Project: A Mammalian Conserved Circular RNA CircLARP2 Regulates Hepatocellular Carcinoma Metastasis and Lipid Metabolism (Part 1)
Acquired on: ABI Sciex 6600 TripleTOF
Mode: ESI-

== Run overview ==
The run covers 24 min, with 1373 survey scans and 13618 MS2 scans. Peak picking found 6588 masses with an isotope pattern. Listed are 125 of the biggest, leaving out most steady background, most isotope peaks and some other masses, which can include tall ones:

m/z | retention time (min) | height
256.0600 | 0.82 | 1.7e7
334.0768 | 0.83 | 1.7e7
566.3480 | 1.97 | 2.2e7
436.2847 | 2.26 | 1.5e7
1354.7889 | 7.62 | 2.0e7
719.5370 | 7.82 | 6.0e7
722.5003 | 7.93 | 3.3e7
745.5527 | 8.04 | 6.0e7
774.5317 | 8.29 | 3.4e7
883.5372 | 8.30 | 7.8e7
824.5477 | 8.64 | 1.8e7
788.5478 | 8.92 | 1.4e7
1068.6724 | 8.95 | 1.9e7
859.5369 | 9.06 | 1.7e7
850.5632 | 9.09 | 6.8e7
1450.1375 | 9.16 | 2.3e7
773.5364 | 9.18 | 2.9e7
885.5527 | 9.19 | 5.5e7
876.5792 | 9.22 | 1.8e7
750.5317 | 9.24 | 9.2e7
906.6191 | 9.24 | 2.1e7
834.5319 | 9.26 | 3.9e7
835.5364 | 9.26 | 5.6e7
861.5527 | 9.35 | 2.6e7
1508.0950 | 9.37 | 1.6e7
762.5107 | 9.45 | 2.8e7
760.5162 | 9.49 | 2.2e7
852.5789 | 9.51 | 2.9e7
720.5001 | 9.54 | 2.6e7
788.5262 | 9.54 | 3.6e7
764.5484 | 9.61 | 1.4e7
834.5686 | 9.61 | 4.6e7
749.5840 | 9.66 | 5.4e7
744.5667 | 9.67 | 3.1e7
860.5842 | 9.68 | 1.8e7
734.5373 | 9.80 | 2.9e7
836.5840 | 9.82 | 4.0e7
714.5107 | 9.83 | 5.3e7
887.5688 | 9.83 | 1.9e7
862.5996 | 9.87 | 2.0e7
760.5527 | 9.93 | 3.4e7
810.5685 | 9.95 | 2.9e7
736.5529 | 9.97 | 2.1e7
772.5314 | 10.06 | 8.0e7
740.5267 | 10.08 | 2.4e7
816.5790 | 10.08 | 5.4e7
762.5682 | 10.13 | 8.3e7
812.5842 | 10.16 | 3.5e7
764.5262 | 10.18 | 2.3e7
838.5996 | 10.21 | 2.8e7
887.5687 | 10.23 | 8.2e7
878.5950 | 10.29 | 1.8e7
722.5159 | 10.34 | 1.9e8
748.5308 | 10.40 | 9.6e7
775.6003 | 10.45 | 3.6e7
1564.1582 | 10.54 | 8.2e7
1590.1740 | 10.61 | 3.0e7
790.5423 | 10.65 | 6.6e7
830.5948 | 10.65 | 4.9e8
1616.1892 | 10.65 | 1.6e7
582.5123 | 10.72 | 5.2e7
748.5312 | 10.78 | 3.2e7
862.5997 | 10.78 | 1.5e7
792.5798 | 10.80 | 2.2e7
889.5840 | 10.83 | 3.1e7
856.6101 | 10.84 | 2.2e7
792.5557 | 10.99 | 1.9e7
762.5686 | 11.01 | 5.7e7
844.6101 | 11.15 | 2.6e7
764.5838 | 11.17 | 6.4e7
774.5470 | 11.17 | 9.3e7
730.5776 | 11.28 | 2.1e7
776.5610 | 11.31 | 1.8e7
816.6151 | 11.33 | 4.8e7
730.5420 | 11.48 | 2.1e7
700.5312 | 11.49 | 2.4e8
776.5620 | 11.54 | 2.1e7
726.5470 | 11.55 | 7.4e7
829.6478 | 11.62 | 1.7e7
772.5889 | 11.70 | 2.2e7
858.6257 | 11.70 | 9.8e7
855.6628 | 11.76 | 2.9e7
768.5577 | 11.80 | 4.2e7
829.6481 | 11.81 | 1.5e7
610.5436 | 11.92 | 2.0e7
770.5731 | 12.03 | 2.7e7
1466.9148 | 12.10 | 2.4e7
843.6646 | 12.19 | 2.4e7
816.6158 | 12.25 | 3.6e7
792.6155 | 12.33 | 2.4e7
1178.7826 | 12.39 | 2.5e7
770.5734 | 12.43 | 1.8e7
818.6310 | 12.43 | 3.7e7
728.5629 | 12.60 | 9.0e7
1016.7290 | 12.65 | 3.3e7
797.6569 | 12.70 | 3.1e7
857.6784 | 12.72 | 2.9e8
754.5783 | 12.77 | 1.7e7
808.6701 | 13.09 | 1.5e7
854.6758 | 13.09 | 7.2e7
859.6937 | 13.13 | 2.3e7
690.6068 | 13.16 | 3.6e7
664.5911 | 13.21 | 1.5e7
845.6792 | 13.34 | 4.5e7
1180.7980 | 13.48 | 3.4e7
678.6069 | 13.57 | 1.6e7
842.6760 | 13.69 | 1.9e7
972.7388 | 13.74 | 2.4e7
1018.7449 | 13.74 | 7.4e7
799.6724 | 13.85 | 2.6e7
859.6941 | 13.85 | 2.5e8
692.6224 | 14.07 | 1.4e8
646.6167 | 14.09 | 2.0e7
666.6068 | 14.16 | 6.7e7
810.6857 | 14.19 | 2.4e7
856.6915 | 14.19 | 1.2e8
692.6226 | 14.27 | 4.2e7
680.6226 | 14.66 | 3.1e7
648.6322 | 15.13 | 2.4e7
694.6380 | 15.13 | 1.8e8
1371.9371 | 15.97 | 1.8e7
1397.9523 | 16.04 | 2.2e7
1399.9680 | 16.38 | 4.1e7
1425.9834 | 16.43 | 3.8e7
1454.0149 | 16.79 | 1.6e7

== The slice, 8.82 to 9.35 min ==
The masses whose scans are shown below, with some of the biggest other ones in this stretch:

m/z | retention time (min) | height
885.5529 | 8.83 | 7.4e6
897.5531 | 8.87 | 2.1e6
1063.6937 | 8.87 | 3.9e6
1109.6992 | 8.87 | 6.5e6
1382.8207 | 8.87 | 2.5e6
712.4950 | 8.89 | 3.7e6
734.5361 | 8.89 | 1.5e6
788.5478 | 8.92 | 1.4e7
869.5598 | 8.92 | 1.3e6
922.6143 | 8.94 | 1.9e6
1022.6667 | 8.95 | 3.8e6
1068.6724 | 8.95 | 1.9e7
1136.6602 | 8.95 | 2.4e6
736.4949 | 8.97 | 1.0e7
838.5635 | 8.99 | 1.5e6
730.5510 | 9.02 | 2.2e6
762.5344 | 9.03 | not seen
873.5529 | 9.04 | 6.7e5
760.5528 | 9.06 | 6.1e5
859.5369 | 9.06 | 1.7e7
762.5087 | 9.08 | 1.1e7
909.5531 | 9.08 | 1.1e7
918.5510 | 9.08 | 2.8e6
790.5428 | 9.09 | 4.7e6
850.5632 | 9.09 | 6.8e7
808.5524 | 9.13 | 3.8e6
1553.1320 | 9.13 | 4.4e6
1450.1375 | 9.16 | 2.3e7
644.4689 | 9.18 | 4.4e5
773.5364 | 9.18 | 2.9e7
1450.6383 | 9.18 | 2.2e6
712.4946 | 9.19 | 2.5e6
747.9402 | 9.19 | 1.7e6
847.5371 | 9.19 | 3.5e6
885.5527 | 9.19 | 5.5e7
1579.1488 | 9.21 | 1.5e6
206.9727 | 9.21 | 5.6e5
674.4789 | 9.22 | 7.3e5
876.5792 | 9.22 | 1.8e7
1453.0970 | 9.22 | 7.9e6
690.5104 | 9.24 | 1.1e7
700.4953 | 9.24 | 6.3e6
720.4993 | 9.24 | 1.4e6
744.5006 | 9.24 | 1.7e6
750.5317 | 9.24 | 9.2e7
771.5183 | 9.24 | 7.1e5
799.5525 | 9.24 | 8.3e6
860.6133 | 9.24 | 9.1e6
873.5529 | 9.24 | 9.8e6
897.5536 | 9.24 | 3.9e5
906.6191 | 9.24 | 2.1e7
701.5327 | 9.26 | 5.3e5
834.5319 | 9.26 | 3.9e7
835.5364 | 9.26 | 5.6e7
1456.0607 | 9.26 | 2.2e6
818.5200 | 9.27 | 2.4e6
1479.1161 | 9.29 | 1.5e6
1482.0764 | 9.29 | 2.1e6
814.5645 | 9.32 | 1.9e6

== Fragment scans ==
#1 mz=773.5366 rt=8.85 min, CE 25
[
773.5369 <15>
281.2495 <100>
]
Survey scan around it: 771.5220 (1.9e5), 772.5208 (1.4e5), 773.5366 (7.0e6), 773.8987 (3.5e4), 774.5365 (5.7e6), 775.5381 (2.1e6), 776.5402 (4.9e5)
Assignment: Likely formula C42H79O10P ([M-H]-, ion C42H78O10P-). Confidence 0.93. Likely class: Glycerophospholipids.
Annotated peaks:
  281.2495: C18H33O2-
  773.5369: C42H78O10P- (precursor)

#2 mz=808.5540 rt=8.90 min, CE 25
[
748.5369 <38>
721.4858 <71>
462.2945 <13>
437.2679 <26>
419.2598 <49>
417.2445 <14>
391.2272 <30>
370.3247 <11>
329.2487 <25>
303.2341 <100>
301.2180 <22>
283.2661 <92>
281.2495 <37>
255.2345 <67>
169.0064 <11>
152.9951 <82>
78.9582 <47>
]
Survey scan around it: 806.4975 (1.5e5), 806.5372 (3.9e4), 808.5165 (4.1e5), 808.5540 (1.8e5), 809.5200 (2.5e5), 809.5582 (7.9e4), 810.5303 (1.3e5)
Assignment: Likely formula C44H78NO7P ([M+HCOO]-, ion C45H79NO9P-). Confidence 0.89. Likely class: Glycerophospholipids. This scan alone may not settle the call. The spectrum may be mixed.
Annotated peaks:
  169.0064: C7H6O3P-
  255.2345: C16H31O2-
  281.2495: C18H33O2-
  283.2661: C18H35O2-
  301.2180: C20H29O2-
  303.2341: C20H31O2-
  329.2487: C22H33O2-
  391.2272: C19H36O6P-
  417.2445: C28H33O3-
  419.2598: C28H35O3-
  437.2679: C21H42O7P-
  721.4858: C44H68NO5P-•

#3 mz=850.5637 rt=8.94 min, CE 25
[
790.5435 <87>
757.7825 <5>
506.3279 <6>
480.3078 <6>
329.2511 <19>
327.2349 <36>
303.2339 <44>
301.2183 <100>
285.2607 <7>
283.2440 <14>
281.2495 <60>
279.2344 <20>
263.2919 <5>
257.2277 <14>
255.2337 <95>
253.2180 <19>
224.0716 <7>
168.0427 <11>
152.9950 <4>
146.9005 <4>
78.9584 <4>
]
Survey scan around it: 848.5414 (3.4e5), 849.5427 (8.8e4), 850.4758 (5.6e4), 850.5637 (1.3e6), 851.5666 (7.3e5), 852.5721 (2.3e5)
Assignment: Lipid: PC 38:6 (C46H80NO8P, [M+HCOO]-).
Annotated peaks:
  168.0427: C4H11NO4P-
  224.0716: C14H10NO2-
  253.2180: C16H29O2-
  255.2337: C16H31O2-
  257.2277: C19H29-
  279.2344: C18H31O2-
  281.2495: C18H33O2-
  283.2440: C21H31-
  301.2183: C20H29O2-
  303.2339: C20H31O2-
  327.2349: C22H31O2-
  506.3279: C25H49NO7P-
  790.5435: C45H77NO8P-

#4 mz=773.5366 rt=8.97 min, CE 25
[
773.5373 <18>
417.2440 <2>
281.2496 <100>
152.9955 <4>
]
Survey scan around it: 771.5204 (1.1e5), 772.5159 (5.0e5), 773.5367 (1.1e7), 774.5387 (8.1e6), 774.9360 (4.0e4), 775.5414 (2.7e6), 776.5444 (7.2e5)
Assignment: Likely formula C42H79O10P ([M-H]-, ion C42H78O10P-). Confidence 0.93. Likely class: Glycerophospholipids.
Annotated peaks:
  152.9955: C3H6O5P-
  281.2496: C18H33O2-
  773.5373: C42H78O10P- (precursor)

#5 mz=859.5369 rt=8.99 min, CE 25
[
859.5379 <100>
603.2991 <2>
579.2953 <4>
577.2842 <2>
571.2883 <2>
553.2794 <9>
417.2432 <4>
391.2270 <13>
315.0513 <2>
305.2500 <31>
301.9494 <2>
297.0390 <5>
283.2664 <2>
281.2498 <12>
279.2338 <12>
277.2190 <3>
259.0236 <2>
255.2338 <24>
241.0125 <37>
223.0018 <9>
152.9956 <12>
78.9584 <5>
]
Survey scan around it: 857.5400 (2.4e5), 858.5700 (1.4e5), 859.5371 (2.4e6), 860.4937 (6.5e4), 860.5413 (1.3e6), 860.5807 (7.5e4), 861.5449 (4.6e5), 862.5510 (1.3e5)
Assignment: [M-H]- of PI 36:3, C45H81O13P (rule-based lipid annotation).
Annotated peaks:
  78.9584: O3P-
  152.9956: C3H6O5P-
  223.0018: C6H8O7P-
  241.0125: C6H10O8P-
  255.2338: C16H31O2-
  259.0236: C6H12O9P-
  277.2190: C18H29O2-
  279.2338: C18H31O2-
  281.2498: C18H33O2-
  297.0390: C9H14O9P-
  305.2500: C20H33O2-
  315.0513: C16H11O7-
  391.2270: C19H36O6P-
  417.2432: C21H38O6P-
  553.2794: C25H46O11P-
  579.2953: C27H48O11P-
  859.5379: C45H80O13P- (precursor)

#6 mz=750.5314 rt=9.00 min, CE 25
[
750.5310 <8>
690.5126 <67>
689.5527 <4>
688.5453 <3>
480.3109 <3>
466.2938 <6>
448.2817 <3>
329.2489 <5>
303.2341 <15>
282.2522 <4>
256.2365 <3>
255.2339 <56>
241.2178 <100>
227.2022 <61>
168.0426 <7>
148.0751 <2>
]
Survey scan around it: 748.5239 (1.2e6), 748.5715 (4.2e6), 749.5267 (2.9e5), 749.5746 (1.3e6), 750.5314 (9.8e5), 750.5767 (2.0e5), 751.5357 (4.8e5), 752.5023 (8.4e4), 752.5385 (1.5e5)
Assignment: [M+HCOO]- of PC 30:0, C38H76NO8P (rule-based lipid annotation).
Annotated peaks:
  227.2022: C14H27O2-
  241.2178: C15H29O2-
  255.2339: C16H31O2-
  303.2341: C20H31O2-
  329.2489: C22H33O2-
  750.5310: C39H77NO10P- (precursor)

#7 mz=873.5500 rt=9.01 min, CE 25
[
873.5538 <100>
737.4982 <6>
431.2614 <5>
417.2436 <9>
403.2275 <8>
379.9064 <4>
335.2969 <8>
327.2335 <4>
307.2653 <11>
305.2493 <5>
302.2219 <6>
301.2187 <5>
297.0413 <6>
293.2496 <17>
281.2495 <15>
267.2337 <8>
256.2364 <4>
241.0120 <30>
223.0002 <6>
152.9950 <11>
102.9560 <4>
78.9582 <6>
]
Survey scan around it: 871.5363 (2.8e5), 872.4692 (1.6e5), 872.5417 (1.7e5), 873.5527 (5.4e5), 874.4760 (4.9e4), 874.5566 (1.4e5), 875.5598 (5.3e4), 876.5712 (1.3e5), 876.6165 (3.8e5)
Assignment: phosphatidylinositol; PI 37:3; C46H83O13P; [M-H]-. Only the total of carbons and double bonds is known.
Annotated peaks:
  241.0120: C6H10O8P-
  267.2337: C17H31O2-
  281.2495: C18H33O2-
  293.2496: C19H33O2-
  297.0413: C16H9O6-
  301.2187: C20H29O2-
  305.2493: C20H33O2-
  307.2653: C20H35O2-
  327.2335: C22H31O2-
  335.2969: C22H39O2-
  403.2275: C20H36O6P-
  431.2614: C29H35O3-
  737.4982: C38H74O11P-
  873.5538: C46H82O13P- (precursor)

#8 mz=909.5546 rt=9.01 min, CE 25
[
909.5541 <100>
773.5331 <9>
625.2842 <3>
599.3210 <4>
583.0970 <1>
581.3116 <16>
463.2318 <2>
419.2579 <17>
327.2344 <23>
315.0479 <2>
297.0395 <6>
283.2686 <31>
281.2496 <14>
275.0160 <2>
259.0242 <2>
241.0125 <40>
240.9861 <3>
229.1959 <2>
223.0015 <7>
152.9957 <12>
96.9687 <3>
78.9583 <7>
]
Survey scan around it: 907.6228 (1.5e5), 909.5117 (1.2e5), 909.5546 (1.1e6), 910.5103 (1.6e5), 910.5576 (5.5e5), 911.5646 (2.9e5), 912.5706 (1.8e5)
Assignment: [M-H]- of PI 40:6, C49H83O13P; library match, given at the level the spectrum supports. Belongs to phosphatidylinositol.
Annotated peaks:
  78.9583: O3P-
  152.9957: C3H6O5P-
  223.0015: C6H8O7P-
  229.1959: C17H25-
  241.0125: C6H10O8P-
  297.0395: C9H14O9P-
  327.2344: C22H31O2-
  419.2579: C21H40O6P-
  463.2318: C18H40O11P-
  581.3116: C27H50O11P-
  909.5541: C49H82O13P- (precursor)

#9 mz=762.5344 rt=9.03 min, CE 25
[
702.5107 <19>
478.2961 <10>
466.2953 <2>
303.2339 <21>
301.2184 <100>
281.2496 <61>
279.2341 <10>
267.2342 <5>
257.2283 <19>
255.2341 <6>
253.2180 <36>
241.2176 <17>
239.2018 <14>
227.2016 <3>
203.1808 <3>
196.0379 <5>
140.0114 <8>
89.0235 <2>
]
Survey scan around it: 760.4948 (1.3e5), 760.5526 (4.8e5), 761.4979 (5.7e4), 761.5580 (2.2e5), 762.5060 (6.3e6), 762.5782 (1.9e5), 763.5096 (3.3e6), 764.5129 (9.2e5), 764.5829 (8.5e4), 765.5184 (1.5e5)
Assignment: Fragments are those of a phosphatidylcholine. Mass fits PC 31:1, C39H76NO8P, as [M+HCOO]-.
Annotated peaks:
  140.0114: C2H7NO4P-
  196.0379: C5H11NO5P-
  239.2018: C15H27O2-
  241.2176: C15H29O2-
  253.2180: C16H29O2-
  255.2341: C16H31O2-
  257.2283: C19H29-
  267.2342: C17H31O2-
  279.2341: C18H31O2-
  281.2496: C18H33O2-
  301.2184: C20H29O2-
  303.2339: C20H31O2-
  478.2961: C23H45NO7P-
  702.5107: C38H73NO8P-

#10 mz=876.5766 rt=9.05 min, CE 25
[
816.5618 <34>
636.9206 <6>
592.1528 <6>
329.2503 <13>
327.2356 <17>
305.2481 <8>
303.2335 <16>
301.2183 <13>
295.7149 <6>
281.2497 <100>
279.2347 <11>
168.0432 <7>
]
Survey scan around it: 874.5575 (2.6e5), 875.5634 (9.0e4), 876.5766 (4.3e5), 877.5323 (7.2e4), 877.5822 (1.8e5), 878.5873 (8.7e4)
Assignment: Lipid: PC 40:7 (C48H82NO8P, [M+HCOO]-). Only the total of carbons and double bonds is known.
Annotated peaks:
  168.0432: C4H11NO4P-
  279.2347: C18H31O2-
  281.2497: C18H33O2-
  301.2183: C20H29O2-
  303.2335: C20H31O2-
  329.2503: C22H33O2-

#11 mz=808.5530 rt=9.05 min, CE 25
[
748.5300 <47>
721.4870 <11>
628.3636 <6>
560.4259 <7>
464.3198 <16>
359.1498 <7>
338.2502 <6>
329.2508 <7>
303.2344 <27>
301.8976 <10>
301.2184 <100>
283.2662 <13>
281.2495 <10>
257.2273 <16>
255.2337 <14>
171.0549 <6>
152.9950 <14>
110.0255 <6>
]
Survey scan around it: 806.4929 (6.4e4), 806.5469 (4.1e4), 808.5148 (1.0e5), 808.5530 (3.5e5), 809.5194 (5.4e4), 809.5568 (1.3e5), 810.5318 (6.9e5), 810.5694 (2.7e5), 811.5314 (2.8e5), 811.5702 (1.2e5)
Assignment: Tentatively the lipid PC O-36:6 (C44H78NO7P, [M+HCOO]-). Confidence 0.61.
Annotated peaks:
  110.0255: C5H4NO2-
  255.2337: C16H31O2-
  257.2273: C19H29-
  281.2495: C18H33O2-
  301.2184: C20H29O2-
  303.2344: C20H31O2-
  338.2502: C23H32NO-
  560.4259: C34H59NO3P-
  628.3636: C32H55NO9P-
  721.4870: C44H68NO5P-•
  748.5300: C43H75NO7P-

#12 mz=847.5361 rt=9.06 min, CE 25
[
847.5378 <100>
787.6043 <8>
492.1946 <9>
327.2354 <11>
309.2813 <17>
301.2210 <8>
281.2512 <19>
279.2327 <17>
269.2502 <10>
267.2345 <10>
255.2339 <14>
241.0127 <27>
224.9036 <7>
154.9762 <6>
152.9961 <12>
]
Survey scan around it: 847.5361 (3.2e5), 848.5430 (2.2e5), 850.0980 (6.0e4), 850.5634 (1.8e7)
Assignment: PI 17:0_18:2, C44H81O13P, [M-H]-; phosphatidylinositol by its class-specific fragments.
Annotated peaks:
  152.9961: C3H6O5P-
  154.9762: C2H4O6P-
  241.0127: C6H10O8P-
  255.2339: C16H31O2-
  267.2345: C17H31O2-
  269.2502: C17H33O2-
  309.2813: C20H37O2-
  847.5378: C44H80O13P- (precursor)

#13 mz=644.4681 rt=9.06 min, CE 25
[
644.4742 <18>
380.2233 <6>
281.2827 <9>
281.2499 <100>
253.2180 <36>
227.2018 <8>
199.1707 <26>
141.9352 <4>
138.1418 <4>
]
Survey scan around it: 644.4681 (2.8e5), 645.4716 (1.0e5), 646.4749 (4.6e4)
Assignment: Tentatively the lipid PE O-30:2 (C35H68NO7P, [M-H]-). Confidence 0.97.
Annotated peaks:
  199.1707: C12H23O2-
  227.2018: C14H27O2-
  253.2180: C16H29O2-
  281.2499: C18H33O2-
  644.4742: C35H67NO7P- (precursor)

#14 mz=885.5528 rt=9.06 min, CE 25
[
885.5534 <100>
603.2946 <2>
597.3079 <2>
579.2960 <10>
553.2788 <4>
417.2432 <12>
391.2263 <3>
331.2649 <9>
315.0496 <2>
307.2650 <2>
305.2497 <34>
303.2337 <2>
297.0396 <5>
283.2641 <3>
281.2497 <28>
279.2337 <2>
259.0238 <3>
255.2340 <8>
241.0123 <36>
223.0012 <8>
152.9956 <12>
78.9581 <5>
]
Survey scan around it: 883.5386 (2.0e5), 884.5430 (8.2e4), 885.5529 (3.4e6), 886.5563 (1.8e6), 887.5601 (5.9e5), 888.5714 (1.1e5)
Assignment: The fragments point to phosphatidylinositol: PI 18:1_20:3, C47H83O13P, [M-H]-. Double-bond positions are not determined.
Annotated peaks:
  152.9956: C3H6O5P-
  223.0012: C6H8O7P-
  241.0123: C6H10O8P-
  255.2340: C16H31O2-
  259.0238: C6H12O9P-
  279.2337: C18H31O2-
  281.2497: C18H33O2-
  283.2641: C18H35O2-
  297.0396: C9H14O9P-
  303.2337: C20H31O2-
  305.2497: C20H33O2-
  307.2650: C20H35O2-
  315.0496: C9H16O10P-
  331.2649: C22H35O2-
  391.2263: C19H36O6P-
  417.2432: C21H38O6P-
  553.2788: C25H46O11P-
  579.2960: C27H48O11P-
  597.3079: C27H50O12P-
  603.2946: C29H48O11P-
  885.5534: C47H82O13P- (precursor)

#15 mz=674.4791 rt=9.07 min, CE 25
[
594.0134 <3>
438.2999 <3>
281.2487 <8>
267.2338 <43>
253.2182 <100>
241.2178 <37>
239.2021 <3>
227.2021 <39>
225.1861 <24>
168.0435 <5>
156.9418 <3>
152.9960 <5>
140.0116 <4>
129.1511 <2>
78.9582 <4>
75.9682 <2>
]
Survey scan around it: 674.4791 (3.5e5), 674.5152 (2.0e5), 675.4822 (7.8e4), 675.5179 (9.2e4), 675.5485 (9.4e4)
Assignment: PE 31:1, C36H70NO8P, [M-H]-; phosphatidylethanolamine by its class-specific fragments.
Annotated peaks:
  140.0116: C2H7NO4P-
  152.9960: C3H6O5P-
  168.0435: C4H11NO4P-
  225.1861: C14H25O2-
  227.2021: C14H27O2-
  241.2178: C15H29O2-
  253.2182: C16H29O2-
  267.2338: C17H31O2-
  281.2487: C18H33O2-

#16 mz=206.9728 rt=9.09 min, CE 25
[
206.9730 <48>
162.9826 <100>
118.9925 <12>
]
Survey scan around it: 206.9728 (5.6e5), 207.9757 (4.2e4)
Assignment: Reads as inorganic or metal-containing ion. This scan alone may not settle the call. Confidence 0.78.

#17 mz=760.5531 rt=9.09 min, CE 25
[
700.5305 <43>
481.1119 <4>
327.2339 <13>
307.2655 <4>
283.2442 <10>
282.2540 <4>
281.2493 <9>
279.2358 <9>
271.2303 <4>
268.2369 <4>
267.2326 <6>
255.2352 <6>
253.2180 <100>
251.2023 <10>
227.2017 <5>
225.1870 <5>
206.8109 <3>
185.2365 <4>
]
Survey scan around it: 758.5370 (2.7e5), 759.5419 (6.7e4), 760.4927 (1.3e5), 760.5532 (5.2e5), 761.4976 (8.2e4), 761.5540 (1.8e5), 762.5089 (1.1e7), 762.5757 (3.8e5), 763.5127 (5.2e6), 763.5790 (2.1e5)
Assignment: Best ion formula, uncertain: C41H79NO9P-. Confidence 0.61.
Annotated peaks:
  225.1870: C14H25O2-
  227.2017: C14H27O2-
  251.2023: C16H27O2-
  253.2180: C16H29O2-
  281.2493: C18H33O2-
  283.2442: C21H31-
  307.2655: C20H35O2-
  327.2339: C22H31O2-
  700.5305: C39H75NO7P-

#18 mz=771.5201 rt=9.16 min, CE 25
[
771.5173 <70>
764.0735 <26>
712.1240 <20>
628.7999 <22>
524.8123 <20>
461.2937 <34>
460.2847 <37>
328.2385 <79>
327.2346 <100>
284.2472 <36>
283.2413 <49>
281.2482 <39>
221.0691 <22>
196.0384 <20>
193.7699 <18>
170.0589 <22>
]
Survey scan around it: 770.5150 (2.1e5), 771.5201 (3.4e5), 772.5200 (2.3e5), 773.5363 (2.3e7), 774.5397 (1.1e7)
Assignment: Best ion formula, uncertain: C45H73NO7P-. The selected precursor is its M+1 isotope peak.

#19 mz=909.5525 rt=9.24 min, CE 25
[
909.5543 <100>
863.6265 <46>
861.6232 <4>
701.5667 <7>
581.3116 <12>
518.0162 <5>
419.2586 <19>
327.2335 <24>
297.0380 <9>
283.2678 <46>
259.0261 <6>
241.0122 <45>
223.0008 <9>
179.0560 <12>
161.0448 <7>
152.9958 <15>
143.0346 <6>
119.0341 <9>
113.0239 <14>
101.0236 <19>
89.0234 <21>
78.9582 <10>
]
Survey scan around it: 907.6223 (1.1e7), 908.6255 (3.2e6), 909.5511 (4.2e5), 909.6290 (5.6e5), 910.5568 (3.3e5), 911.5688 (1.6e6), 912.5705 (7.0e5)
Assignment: Composition C49H82O13P-; not identified further. Confidence 0.98. Likely class: Glycerophospholipids. The spectrum may be mixed.
Annotated peaks:
  113.0239: C5H5O3-
  143.0346: C6H7O4-
  152.9958: C3H6O5P-
  179.0560: C6H11O6-
  241.0122: C6H10O8P-
  259.0261: C13H7O6-
  297.0380: C9H14O9P-
  327.2335: C22H31O2-
  419.2586: C21H40O6P-
  581.3116: C27H50O11P-
  701.5667: C44H78O4P-
  909.5543: C49H82O13P- (precursor)

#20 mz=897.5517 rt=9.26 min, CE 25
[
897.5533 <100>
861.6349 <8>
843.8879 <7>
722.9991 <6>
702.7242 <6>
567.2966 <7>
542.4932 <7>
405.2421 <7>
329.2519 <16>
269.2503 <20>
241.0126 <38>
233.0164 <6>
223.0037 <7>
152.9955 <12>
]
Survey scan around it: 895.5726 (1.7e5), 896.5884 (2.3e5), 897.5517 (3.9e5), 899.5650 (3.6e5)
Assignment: Likely the lipid PI 39:5 (C48H83O13P, [M-H]-). Confidence 0.89.
Annotated peaks:
  152.9955: C3H6O5P-
  241.0126: C6H10O8P-
  269.2503: C17H33O2-
  405.2421: C20H38O6P-
  567.2966: C26H48O11P-
  897.5533: C48H82O13P- (precursor)

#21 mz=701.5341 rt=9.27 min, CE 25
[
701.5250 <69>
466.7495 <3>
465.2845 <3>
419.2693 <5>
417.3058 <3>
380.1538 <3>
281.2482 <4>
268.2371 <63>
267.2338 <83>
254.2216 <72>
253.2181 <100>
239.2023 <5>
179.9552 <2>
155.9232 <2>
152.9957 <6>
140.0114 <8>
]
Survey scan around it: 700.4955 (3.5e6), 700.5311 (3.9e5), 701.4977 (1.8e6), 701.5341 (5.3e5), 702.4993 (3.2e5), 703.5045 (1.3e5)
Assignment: Likely the lipid PE O-34:2 (C39H76NO7P, [M-H]-). The selected precursor is its M+1 isotope peak. Confidence 0.88. The spectrum may be mixed.

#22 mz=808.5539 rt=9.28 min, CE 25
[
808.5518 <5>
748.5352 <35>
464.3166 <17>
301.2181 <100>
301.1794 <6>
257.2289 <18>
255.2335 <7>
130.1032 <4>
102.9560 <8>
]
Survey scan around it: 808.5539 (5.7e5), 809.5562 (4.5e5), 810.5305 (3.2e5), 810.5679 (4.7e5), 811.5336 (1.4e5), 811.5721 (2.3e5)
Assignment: Tentatively the lipid PC O-36:6 (C44H78NO7P, [M+HCOO]-). Confidence 0.53.
Annotated peaks:
  255.2335: C16H31O2-
  257.2289: C19H29-
  301.1794: C12H30O6P-
  301.2181: C20H29O2-
  464.3166: C23H47NO6P-
  808.5518: C45H79NO9P- (precursor)

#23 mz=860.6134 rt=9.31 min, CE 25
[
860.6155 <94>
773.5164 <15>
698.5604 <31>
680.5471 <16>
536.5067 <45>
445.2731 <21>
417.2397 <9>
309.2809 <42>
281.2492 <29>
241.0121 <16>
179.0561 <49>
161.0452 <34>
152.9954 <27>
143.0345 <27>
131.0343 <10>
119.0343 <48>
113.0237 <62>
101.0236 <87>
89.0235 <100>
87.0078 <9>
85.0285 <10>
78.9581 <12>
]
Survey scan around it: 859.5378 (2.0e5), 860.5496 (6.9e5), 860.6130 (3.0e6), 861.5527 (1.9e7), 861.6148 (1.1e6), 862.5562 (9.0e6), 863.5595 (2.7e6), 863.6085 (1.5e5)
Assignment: Best ion formula, uncertain: C46H86NO13-.

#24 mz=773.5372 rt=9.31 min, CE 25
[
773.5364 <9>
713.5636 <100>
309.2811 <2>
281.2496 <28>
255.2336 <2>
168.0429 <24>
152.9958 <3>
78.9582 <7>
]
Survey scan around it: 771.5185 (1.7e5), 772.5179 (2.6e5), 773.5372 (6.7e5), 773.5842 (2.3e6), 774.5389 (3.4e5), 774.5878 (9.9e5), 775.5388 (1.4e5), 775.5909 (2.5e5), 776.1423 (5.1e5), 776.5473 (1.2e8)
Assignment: Composition C42H78O10P-; not identified further. This scan alone may not settle the call. The spectrum may be mixed.

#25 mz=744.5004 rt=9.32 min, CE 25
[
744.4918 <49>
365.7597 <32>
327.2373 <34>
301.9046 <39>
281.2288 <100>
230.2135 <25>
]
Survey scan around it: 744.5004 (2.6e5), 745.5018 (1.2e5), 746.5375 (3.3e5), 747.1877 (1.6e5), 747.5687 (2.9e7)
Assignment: Likely the lipid PE O-38:8 (C43H72NO7P, [M-H]-). This scan alone may not settle the call. Confidence 0.75.
Annotated peaks:
  230.2135: C13H28NO2-
  281.2288: C21H29-
  744.4918: C43H71NO7P- (precursor)

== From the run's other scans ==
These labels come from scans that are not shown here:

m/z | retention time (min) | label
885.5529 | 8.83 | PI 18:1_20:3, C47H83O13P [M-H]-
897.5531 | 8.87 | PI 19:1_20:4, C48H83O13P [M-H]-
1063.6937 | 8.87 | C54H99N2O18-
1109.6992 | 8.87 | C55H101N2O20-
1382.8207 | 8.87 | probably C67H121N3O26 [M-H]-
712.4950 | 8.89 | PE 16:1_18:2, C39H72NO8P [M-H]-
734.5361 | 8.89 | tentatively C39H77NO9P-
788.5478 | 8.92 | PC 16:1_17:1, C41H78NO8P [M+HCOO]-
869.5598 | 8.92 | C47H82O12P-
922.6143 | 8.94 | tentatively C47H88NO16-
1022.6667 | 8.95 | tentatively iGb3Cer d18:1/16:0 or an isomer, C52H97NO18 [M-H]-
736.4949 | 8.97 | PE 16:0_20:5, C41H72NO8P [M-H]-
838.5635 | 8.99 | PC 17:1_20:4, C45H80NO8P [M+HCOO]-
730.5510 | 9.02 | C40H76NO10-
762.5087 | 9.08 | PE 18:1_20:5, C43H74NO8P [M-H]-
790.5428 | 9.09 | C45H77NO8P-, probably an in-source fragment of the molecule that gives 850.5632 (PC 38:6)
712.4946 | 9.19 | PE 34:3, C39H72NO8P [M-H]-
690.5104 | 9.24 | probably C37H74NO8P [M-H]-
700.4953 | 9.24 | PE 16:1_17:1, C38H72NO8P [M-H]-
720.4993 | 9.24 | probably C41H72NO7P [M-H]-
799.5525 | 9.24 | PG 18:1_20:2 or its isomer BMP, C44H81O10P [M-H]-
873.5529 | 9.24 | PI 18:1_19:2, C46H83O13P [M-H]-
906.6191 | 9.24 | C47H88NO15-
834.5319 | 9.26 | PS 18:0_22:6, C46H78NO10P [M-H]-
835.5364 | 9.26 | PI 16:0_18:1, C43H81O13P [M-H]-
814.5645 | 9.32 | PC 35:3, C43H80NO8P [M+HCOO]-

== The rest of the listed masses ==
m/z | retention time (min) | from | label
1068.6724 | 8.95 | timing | probably [M+HCOO]- of the molecule that gives 1022.6667 (tentatively iGb3Cer d18:1/16:0 or an isomer)
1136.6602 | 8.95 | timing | probably [M+CF3COO]- of the molecule that gives 1022.6667 (tentatively iGb3Cer d18:1/16:0 or an isomer)
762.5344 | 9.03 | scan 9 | PC 31:1, C39H76NO8P [M+HCOO]- (not in the survey scan, so doubtful)
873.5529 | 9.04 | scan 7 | PI 37:3, C46H83O13P [M-H]-
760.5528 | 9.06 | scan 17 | tentatively C41H79NO9P-
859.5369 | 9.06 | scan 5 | PI 36:3, C45H81O13P [M-H]-
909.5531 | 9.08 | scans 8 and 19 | putatively PI 40:6, C49H83O13P [M-H]-
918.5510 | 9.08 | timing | probably [M+HCOO+HCOONa]- of the molecule that gives 850.5632 (PC 38:6)
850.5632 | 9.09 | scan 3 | PC 38:6, C46H80NO8P [M+HCOO]-
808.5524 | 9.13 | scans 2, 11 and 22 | tentatively PC O-36:6, C44H78NO7P [M+HCOO]-
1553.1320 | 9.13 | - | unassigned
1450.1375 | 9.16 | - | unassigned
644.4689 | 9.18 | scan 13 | tentatively PE O-30:2, C35H68NO7P [M-H]-
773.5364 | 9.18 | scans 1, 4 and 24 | probably C42H79O10P [M-H]-
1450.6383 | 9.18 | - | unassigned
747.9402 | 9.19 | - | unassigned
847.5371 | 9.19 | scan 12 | PI 17:0_18:2, C44H81O13P [M-H]-
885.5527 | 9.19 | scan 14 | PI 18:1_20:3, C47H83O13P [M-H]-
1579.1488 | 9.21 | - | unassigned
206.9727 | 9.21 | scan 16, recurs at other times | probably an inorganic or metal-containing ion (perhaps background, or a peak's tail)
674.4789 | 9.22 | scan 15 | PE 31:1, C36H70NO8P [M-H]-
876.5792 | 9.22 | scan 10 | PC 40:7, C48H82NO8P [M+HCOO]-
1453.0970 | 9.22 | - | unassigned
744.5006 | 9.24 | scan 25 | likely PE O-38:8, C43H72NO7P [M-H]-
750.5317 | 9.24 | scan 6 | PC 30:0, C38H76NO8P [M+HCOO]-
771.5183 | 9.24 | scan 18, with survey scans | probably an isotope peak of 770.5152
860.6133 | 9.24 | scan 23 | tentatively C46H86NO13-
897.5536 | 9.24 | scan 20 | likely PI 39:5, C48H83O13P [M-H]-
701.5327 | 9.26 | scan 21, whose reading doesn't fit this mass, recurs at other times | unassigned (perhaps background, or a peak's tail)
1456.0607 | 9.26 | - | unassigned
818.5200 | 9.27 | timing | probably [M+HCOO+HCOONa]- of the molecule that gives 750.5317 (PC 30:0)
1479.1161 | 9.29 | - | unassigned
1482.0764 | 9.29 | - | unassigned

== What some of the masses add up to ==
- At 8.95 min, 3 masses probably come from one molecule, tentatively iGb3Cer d18:1/16:0 or an isomer (C52H97NO18): 1022.6667 [M-H]-, 1068.6724 [M+HCOO]- and 1136.6602 [M+CF3COO]-.
- At 9.09 min, 3 masses probably come from one molecule, PC 38:6 (C46H80NO8P): 850.5632 [M+HCOO]-, 918.5510 [M+HCOO+HCOONa]- and 790.5428 fragment.
- At 9.24 min, 2 masses probably come from one molecule, PC 30:0 (C38H76NO8P): 750.5317 [M+HCOO]- and 818.5200 [M+HCOO+HCOONa]-.